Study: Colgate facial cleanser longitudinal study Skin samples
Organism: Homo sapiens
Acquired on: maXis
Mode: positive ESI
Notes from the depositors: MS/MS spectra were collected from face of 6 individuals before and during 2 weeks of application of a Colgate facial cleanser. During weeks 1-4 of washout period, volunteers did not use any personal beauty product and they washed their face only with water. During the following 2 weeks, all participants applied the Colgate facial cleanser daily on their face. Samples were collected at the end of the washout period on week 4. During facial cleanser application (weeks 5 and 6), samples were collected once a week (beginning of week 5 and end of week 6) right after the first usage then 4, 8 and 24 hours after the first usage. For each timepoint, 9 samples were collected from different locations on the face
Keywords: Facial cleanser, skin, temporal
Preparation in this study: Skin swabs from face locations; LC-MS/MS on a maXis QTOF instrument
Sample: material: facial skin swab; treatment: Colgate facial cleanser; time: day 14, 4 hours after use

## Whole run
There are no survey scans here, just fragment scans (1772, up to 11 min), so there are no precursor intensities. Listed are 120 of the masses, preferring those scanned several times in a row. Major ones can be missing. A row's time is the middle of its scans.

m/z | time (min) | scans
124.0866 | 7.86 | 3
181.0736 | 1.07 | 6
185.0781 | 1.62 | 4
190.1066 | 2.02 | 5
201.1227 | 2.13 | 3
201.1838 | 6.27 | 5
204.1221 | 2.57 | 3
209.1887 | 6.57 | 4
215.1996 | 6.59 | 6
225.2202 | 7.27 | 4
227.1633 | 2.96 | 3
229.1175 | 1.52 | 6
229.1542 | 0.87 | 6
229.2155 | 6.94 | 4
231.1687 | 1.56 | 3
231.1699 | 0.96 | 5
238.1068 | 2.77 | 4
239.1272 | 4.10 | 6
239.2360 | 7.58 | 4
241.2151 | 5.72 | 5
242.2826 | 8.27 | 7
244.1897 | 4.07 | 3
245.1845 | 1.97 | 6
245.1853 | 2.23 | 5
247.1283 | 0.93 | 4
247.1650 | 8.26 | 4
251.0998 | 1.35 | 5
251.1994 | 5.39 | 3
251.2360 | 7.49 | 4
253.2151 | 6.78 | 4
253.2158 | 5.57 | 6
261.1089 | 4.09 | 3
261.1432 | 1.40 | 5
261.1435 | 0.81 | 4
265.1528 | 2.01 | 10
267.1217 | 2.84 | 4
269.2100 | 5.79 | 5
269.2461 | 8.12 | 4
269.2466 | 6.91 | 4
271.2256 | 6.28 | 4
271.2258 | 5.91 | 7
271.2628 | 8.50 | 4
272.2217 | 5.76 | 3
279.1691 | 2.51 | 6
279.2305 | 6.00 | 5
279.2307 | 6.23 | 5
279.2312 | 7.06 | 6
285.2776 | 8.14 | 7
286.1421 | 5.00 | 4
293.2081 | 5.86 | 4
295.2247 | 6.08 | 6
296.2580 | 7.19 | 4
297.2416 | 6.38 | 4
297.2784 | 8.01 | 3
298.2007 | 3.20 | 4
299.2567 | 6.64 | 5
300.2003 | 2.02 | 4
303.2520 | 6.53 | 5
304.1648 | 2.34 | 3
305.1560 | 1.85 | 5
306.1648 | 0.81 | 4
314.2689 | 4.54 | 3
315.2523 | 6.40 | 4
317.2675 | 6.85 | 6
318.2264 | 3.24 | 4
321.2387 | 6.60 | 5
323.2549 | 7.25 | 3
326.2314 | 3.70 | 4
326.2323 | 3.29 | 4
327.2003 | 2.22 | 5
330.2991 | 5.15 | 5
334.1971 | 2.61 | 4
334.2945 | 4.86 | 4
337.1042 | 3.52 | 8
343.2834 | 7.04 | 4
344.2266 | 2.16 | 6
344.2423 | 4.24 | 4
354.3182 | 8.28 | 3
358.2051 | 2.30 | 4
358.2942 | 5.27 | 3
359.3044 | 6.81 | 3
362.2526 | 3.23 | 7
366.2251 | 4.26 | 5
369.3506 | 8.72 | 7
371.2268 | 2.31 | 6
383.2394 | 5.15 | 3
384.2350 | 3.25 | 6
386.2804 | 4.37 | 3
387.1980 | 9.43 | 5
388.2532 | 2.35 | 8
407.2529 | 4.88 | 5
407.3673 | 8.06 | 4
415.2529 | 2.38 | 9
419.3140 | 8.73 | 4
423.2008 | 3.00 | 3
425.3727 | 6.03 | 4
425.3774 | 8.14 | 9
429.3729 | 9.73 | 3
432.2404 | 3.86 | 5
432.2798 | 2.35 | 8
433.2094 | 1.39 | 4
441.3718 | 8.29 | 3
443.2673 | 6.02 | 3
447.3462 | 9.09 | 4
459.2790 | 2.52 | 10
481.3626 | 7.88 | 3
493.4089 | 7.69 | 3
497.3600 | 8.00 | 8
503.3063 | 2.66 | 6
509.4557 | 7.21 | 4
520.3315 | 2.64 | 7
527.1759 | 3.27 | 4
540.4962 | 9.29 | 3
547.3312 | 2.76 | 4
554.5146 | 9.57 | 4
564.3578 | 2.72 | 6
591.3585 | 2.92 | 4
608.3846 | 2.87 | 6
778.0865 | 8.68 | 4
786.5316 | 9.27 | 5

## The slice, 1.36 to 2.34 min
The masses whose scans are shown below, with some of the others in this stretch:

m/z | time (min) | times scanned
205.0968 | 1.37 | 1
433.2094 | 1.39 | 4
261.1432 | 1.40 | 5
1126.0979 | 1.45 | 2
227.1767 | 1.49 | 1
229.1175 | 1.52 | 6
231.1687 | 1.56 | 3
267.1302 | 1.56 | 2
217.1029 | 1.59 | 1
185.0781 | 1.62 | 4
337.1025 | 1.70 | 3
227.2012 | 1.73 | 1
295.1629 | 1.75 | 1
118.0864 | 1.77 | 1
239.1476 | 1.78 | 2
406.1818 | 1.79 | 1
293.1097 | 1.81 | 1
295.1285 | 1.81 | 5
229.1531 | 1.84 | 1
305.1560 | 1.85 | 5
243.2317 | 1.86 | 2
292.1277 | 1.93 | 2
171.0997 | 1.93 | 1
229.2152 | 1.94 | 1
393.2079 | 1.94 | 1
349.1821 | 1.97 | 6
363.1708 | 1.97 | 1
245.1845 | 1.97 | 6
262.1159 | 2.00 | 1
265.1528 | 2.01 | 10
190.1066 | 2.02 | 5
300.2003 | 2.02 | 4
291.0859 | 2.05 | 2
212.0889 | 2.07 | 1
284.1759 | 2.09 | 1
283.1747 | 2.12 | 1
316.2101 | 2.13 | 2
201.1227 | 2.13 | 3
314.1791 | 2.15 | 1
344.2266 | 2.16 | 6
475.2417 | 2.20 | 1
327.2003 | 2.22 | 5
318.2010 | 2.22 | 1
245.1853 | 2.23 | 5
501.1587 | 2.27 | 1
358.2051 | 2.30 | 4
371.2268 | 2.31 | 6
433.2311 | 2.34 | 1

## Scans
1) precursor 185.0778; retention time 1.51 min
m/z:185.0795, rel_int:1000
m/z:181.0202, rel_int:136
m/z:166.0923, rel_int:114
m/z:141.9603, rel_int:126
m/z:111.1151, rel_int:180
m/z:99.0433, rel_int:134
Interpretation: The ion is C7H14NaO4+. This ion alone may not settle the call.

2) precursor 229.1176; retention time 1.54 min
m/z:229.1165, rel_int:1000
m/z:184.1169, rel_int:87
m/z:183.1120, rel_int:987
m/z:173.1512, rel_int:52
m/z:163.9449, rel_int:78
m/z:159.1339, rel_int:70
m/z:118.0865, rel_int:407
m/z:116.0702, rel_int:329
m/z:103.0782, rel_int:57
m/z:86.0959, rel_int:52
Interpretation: Tentatively Pyroglutamylvaline, CC(C)C(NC(=O)C1CCC(=O)N1)C(=O)O or a related isomer (C10H16N2O4, [M+H]+). Likely class: Carboxylic acids and derivatives.
Peaks:
- 86.0959 = C5H12N+
- 116.0702 = C5H10NO2+
- 118.0865 = C5H12NO2+
- 183.1120 = C9H15N2O2+ (loss of CH2O2)
- 229.1165 = C10H17N2O4+ precursor
Ranked candidates for C10H16N2O4 [M+H]+:
- Pyroglutamylvaline, CC(C)C(NC(=O)C1CCC(=O)N1)C(=O)O: 31%
- 3-(3,6-dioxo-5-propan-2-ylpiperazin-2-yl)propanoic acid, CC(C)C1NC(=O)C(CCC(=O)O)NC1=O: 11%
- something else: 58%

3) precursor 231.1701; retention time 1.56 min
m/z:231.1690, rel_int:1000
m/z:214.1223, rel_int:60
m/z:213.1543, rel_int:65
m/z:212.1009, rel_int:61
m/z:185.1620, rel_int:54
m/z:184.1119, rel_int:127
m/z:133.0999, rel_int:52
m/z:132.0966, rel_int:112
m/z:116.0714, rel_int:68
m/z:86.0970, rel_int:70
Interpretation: The ion is C11H23N2O3+. A better scan would help confirm this.

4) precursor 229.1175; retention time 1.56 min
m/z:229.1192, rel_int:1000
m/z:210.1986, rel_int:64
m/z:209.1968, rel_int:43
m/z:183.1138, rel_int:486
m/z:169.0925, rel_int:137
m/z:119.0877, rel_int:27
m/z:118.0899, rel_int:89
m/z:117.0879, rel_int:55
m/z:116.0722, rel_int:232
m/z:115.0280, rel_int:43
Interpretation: The ion is C10H17N2O4+. A better scan would help confirm this.

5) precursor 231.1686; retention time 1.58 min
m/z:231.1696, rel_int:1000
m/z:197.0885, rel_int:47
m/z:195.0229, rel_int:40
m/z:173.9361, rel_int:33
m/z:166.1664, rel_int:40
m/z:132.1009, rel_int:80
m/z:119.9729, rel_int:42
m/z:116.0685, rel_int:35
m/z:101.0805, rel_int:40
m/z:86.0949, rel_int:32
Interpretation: The ion is C11H23N2O3+. A better scan would help confirm this.

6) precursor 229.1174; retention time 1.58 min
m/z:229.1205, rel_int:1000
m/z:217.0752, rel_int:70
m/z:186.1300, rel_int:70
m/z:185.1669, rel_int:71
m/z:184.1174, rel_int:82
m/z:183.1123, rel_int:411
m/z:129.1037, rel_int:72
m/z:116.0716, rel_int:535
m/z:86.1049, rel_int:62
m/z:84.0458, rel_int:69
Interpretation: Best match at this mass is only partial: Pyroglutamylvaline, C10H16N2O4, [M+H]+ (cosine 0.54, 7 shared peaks). Candidate ion formulas, none certain: C10H17N2O4+, score 0.75. The first would be C10H16N2O4 as [M+H]+. Assuming C10H17N2O4+: fragment formulas: 183.1123 C9H15N2O2+, 116.0716 C5H10NO2+. Mass differences fit CH2O2 to 183.1123.

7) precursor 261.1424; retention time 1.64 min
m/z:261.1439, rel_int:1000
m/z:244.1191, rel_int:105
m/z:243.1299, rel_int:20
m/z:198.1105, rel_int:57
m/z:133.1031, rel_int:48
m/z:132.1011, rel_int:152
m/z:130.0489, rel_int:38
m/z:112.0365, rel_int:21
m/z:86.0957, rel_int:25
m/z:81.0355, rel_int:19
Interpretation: Tentatively gamma-Glutamylleucine, CC(C)CC(NC(=O)CCC(N)C(=O)O)C(=O)O or a related isomer (C11H20N2O5, [M+H]+).
Peaks:
- 86.0957 = C5H12N+
- 130.0489 = C5H8NO3+
- 132.1011 = C6H14NO2+
- 198.1105 = C10H16NO3+ (loss of CH5NO2)
- 244.1191 = C11H18NO5+ (loss of NH3)
- 261.1439 = C11H21N2O5+ precursor

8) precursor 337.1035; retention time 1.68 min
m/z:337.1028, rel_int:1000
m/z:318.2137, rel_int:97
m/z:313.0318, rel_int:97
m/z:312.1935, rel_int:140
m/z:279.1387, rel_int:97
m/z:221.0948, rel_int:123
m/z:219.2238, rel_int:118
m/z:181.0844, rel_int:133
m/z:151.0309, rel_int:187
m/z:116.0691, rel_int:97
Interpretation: Ion formula probably C18H18NaO5+. This ion alone may not settle the call.

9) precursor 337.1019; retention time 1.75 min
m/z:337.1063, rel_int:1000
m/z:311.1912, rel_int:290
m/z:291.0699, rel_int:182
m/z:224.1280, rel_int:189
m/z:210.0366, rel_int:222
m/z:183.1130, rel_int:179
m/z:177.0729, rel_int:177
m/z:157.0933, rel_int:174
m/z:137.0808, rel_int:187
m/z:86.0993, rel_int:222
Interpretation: Ion formula probably C18H18NaO5+. This ion alone may not settle the call. Some main peaks are unassigned, so the spectrum may be mixed.

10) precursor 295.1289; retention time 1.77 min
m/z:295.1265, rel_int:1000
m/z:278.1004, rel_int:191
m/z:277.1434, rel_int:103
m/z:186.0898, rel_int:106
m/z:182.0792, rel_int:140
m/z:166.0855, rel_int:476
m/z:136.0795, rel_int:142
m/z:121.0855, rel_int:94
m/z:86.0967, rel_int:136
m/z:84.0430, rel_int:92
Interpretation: Tentatively Glutamylphenylalanine, NC(CCC(=O)NC(Cc1ccccc1)C(=O)O)C(=O)O (C14H18N2O5, [M+H]+). Likely class: Carboxylic acids and derivatives.
Peaks:
- 84.0430 = C4H6NO+
- 86.0967 = C5H12N+
- 121.0855 = C5H13O3+
- 166.0855 = C9H12NO2+
- 186.0898 = C12H12NO+
- 278.1004 = C14H16NO5+ (loss of NH3)
- 295.1265 = C14H19N2O5+ precursor
Ranked candidates for C14H18N2O5 [M+H]+:
- Glutamylphenylalanine, NC(CCC(=O)NC(Cc1ccccc1)C(=O)O)C(=O)O: 61%
- NC1COCC1C(=O)NC(Cc1ccc(O)cc1)C(=O)O: 4%
- something else: 35%

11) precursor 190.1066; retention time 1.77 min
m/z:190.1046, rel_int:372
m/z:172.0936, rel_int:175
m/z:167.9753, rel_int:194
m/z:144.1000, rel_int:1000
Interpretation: The ion is C8H16NO4+. A better scan would help confirm this.

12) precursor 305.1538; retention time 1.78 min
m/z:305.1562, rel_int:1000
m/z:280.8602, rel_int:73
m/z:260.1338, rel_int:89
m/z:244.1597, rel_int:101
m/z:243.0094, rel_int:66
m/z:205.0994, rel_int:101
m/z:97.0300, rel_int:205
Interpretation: Ion formula probably C12H26NaO7+. This ion alone may not settle the call.

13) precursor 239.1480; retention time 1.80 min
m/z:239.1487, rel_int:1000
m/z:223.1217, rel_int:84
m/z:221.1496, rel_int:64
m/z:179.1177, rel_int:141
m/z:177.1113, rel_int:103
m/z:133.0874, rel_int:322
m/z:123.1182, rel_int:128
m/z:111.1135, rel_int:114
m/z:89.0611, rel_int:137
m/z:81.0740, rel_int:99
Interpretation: The ion is C10H23O6+. A better scan would help confirm this.

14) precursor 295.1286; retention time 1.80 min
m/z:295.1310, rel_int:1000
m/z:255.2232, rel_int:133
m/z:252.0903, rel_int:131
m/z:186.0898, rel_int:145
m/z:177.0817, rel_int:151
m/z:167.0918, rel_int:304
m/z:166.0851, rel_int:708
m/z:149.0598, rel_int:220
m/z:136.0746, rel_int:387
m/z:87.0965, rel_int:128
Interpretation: Tentatively Glutamylphenylalanine, NC(CCC(=O)NC(Cc1ccccc1)C(=O)O)C(=O)O (C14H18N2O5, [M+H]+). Likely class: Carboxylic acids and derivatives.
Peaks:
- 136.0746 = C8H10NO+
- 149.0598 = C9H9O2+
- 166.0851 = C9H12NO2+
- 167.0918 = C6H15O5+
- 186.0898 = C12H12NO+
- 295.1310 = C14H19N2O5+ precursor
Ranked candidates for C14H18N2O5 [M+H]+:
- Glutamylphenylalanine, NC(CCC(=O)NC(Cc1ccccc1)C(=O)O)C(=O)O: 61%
- something else: 39%

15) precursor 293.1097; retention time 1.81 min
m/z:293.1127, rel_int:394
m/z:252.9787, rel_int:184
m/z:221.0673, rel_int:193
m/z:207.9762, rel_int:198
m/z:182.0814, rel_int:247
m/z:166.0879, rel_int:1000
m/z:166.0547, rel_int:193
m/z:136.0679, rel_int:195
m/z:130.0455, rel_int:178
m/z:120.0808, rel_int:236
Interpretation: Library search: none. No formula scored well. Fragments with one fitting formula: 120.0808 C8H10N+.

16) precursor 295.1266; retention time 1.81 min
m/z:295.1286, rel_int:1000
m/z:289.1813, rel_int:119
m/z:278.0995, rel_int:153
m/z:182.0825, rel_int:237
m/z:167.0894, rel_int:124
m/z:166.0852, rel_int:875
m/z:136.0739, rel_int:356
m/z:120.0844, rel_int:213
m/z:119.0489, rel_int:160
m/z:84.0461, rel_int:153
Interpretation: Tentatively Glutamylphenylalanine, NC(CCC(=O)NC(Cc1ccccc1)C(=O)O)C(=O)O (C14H18N2O5, [M+H]+).
Peaks:
- 119.0489 = C8H7O+
- 166.0852 = C9H12NO2+
- 278.0995 = C14H16NO5+ (loss of NH3)
- 295.1286 = C14H19N2O5+ precursor
Ranked candidates for C14H18N2O5 [M+H]+:
- Glutamylphenylalanine, NC(CCC(=O)NC(Cc1ccccc1)C(=O)O)C(=O)O: 56%
- 4-amino-4-[(1-carboxy-2-phenylethyl)carbamoyl]butanoic acid, NC(CCC(=O)O)C(=O)NC(Cc1ccccc1)C(=O)O: 4%
- something else: 40%

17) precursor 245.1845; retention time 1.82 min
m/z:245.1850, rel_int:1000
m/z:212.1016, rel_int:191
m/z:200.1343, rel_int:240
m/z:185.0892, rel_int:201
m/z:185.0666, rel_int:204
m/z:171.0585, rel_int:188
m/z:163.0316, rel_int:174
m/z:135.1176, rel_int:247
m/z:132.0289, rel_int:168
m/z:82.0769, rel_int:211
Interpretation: Ion formula probably C12H25N2O3+. A better scan would help confirm this.

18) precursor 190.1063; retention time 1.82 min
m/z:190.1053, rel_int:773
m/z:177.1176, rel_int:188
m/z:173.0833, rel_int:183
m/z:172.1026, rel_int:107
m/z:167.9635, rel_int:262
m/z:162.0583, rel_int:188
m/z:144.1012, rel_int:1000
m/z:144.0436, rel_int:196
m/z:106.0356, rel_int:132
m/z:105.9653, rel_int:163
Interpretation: The ion is C8H16NO4+.

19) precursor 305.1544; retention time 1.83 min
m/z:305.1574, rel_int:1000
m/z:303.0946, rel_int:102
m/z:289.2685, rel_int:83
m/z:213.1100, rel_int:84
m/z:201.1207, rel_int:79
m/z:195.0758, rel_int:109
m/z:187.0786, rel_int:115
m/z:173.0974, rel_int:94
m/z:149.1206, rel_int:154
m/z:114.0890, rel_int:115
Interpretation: Ion formula probably C12H26NaO7+. This ion alone may not settle the call.

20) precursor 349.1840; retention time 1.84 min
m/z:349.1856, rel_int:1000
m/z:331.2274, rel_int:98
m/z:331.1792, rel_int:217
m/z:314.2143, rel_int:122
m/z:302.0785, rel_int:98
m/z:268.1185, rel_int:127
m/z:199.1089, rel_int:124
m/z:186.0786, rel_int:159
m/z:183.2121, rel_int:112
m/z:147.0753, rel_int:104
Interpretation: Ion formula probably C18H23F2N4O+. A better scan would help confirm this.

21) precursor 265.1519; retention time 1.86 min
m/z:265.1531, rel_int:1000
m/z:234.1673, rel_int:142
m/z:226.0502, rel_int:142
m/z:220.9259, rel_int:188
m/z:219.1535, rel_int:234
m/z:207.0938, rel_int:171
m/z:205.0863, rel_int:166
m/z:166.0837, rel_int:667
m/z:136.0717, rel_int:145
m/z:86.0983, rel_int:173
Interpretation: Ion formula probably C14H21N2O3+. A better scan would help confirm this. Some main peaks are unassigned, so the spectrum may be mixed.

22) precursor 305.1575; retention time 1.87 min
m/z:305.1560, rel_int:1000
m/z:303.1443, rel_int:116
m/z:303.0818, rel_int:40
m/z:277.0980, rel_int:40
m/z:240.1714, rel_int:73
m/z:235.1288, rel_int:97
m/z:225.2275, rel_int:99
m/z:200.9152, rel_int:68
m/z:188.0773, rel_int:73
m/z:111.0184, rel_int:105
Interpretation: Ion formula probably C12H26NaO7+. This ion alone may not settle the call.

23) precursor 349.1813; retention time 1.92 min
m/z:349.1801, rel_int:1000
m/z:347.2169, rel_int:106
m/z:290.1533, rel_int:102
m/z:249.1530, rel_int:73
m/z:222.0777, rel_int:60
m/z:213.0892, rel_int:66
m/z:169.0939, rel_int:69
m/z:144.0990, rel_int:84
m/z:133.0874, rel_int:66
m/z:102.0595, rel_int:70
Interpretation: Ion formula probably C18H23F2N4O+. A better scan would help confirm this.

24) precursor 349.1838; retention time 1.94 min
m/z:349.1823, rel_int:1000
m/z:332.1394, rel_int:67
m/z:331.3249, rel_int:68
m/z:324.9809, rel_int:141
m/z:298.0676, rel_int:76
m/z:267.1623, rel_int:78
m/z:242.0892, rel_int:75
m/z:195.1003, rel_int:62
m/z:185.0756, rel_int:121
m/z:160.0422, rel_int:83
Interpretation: Ion formula probably C18H23F2N4O+. A better scan would help confirm this.

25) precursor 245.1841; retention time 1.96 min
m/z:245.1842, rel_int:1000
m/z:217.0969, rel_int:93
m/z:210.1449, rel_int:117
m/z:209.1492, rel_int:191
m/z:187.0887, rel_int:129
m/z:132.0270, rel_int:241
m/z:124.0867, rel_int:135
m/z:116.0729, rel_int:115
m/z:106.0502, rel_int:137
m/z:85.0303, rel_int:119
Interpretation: The ion is C12H25N2O3+. A better scan would help confirm this.

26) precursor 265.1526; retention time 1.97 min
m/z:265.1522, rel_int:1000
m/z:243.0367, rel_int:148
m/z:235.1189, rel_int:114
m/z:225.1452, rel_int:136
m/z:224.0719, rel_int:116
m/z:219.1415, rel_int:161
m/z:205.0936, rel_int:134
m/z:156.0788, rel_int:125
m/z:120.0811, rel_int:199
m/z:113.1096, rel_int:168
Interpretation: Ion formula probably C14H21N2O3+. A better scan would help confirm this.

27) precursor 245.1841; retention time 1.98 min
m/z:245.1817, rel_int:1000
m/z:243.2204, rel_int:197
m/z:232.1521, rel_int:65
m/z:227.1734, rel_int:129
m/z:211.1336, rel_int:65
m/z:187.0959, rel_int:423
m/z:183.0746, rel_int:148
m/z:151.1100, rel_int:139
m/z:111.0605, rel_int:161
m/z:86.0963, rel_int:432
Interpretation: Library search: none. No formula scored well. Mass differences fit H2O to 227.1734. Fragments with one fitting formula: 86.0963 C5H12N+.

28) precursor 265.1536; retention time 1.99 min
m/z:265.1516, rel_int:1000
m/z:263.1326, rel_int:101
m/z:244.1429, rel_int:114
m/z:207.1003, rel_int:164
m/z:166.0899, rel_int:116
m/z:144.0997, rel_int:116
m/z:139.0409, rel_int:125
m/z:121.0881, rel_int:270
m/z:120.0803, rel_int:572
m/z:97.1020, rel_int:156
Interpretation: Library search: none. Candidate ion formulas, none certain: C14H21N2O3+, score 0.50. Fragments with one fitting formula: 120.0803 C8H10N+, 97.1020 C7H13+.

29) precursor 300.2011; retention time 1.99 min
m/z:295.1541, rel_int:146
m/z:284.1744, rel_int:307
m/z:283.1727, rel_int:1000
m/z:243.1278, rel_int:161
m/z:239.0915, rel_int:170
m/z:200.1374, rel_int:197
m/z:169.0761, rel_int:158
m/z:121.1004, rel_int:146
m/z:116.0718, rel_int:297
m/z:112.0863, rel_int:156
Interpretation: The ion is C12H30NO7+. A better scan would help confirm this.

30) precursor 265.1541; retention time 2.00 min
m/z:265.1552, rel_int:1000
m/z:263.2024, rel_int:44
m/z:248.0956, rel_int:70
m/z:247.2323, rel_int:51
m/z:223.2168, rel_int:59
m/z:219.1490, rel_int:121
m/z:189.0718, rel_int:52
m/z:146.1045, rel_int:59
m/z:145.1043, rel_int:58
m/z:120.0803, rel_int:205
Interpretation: Ion formula probably C14H21N2O3+.

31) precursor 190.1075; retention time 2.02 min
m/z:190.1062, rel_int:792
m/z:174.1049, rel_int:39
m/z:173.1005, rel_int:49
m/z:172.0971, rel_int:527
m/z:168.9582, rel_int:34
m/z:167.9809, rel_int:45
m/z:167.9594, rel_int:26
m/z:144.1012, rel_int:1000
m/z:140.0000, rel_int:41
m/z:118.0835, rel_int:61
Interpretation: The ion is C8H16NO4+. Likely class: Carboxylic acids and derivatives.
Peaks:
- 144.1012 = C7H14NO2+ (loss of CH2O2)
- 172.0971 = C8H14NO3+ (loss of H2O)
- 190.1062 = C8H16NO4+ precursor

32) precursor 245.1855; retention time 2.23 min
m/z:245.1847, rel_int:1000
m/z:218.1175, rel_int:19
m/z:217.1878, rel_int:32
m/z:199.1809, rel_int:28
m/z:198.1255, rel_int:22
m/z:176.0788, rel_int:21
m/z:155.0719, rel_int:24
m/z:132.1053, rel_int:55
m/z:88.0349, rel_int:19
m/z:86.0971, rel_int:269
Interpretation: Likely formula C12H24N2O3 ([M+H]+, ion C12H25N2O3+). Likely class: Carboxylic acids and derivatives.
Peaks:
- 86.0971 = C5H12N+
- 199.1809 = C11H23N2O+ (loss of CH2O2)
- 245.1847 = C12H25N2O3+ precursor
Ranked candidates for C12H24N2O3 [M+H]+:
- Leucylleucine, CC(C)CC(N)C(=O)NC(CC(C)C)C(=O)O: 34%
- H-Leu-Ile-OH, CCC(C)C(NC(=O)C(N)CC(C)C)C(=O)O: 7%
- H-Ile-Leu-OH, CCC(C)C(N)C(=O)NC(CC(C)C)C(=O)O: 4%
- something else: 55%

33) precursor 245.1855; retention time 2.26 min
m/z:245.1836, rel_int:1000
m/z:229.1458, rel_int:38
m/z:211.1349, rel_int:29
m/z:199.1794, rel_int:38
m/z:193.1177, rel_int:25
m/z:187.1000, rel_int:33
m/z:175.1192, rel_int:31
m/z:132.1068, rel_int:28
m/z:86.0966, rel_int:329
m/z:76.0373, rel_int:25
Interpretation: Likely formula C12H24N2O3 ([M+H]+, ion C12H25N2O3+). Likely class: Carboxylic acids and derivatives.
Peaks:
- 86.0966 = C5H12N+
- 199.1794 = C11H23N2O+ (loss of CH2O2)
- 245.1836 = C12H25N2O3+ precursor
Ranked candidates for C12H24N2O3 [M+H]+:
- Leucylleucine, CC(C)CC(N)C(=O)NC(CC(C)C)C(=O)O: 22%
- H-Leu-Ile-OH, CCC(C)C(NC(=O)C(N)CC(C)C)C(=O)O: 10%
- H-Ile-Leu-OH, CCC(C)C(N)C(=O)NC(CC(C)C)C(=O)O: 5%
- Isoleucylisoleucine, CCC(C)C(N)C(=O)NC(C(=O)O)C(C)CC: 4%
- 2-(2-aminohexanoylamino)-4-methylpentanoic acid, CCCCC(N)C(=O)NC(CC(C)C)C(=O)O: 4%
- something else: 55%

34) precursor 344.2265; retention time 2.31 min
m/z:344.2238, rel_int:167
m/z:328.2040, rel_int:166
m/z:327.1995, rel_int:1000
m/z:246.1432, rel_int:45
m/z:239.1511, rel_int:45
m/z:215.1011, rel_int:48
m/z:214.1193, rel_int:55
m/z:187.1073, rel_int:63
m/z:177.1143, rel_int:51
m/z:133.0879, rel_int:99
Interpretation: C14H30O8, seen as [M+NH4]+; assigned to heptaethylene glycol, OCCOCCOCCOCCOCCOCCOCCO. Likely class: Organooxygen compounds.
Peaks:
- 327.1995 = C14H31O8+ (loss of NH3)
- 344.2238 = C14H34NO8+ precursor
Ranked candidates for C14H30O8 [M+NH4]+:
- heptaethylene glycol, OCCOCCOCCOCCOCCOCCOCCO: 94%
- something else: 6%

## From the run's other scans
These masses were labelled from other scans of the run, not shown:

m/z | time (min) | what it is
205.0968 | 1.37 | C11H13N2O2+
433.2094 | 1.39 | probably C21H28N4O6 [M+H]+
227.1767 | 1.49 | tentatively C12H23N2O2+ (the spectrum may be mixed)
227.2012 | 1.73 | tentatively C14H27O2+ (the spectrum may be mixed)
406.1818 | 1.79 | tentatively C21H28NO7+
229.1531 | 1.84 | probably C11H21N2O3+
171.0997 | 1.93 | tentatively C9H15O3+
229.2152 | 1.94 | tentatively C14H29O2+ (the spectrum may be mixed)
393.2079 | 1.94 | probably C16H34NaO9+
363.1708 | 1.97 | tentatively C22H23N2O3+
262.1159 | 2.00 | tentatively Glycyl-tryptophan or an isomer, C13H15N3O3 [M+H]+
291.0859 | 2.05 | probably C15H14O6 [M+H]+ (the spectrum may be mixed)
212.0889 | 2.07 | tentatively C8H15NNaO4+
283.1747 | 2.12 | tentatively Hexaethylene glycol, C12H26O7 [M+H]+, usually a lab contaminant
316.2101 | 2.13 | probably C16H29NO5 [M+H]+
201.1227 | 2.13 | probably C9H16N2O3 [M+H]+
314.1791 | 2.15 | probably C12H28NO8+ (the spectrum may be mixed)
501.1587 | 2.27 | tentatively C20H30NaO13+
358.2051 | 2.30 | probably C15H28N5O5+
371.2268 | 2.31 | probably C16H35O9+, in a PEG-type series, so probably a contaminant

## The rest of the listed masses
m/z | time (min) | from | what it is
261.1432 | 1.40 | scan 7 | tentatively gamma-Glutamylleucine or an isomer, C11H20N2O5 [M+H]+
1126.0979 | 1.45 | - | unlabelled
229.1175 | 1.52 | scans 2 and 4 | tentatively Pyroglutamylvaline or an isomer, C10H16N2O4 [M+H]+
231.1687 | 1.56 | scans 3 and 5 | probably C11H23N2O3+
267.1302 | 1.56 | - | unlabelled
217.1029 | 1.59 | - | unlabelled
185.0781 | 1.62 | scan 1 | probably C7H14NaO4+
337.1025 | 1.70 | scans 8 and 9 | tentatively C18H18NaO5+
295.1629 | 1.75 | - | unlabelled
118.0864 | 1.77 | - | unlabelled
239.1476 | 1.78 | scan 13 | probably C10H23O6+, in a PEG-type series, so probably a contaminant
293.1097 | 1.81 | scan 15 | unlabelled
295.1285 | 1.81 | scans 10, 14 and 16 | tentatively Glutamylphenylalanine, C14H18N2O5 [M+H]+
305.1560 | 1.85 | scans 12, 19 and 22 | tentatively C12H26NaO7+
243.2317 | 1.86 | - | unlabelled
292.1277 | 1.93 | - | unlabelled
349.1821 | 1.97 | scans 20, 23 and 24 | tentatively C18H23F2N4O+
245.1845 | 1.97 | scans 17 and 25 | tentatively C12H25N2O3+
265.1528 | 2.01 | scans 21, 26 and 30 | tentatively C14H21N2O3+ (the spectrum may be mixed)
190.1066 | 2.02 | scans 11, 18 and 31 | probably C8H16NO4+
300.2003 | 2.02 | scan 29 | probably C12H30NO7+
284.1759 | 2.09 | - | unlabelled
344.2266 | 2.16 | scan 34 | heptaethylene glycol, C14H30O8 [M+NH4]+, usually a lab contaminant
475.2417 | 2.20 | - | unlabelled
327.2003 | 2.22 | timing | probably [M+H]+ of the molecule that gives 344.2266 (heptaethylene glycol), usually a lab contaminant
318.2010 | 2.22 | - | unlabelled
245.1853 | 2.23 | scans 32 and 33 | probably C12H24N2O3 [M+H]+
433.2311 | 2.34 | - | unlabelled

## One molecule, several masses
- At 2.16 min, 2 masses probably come from one molecule, heptaethylene glycol (C14H30O8), usually a lab contaminant: 344.2266 [M+NH4]+ and 327.2003 [M+H]+.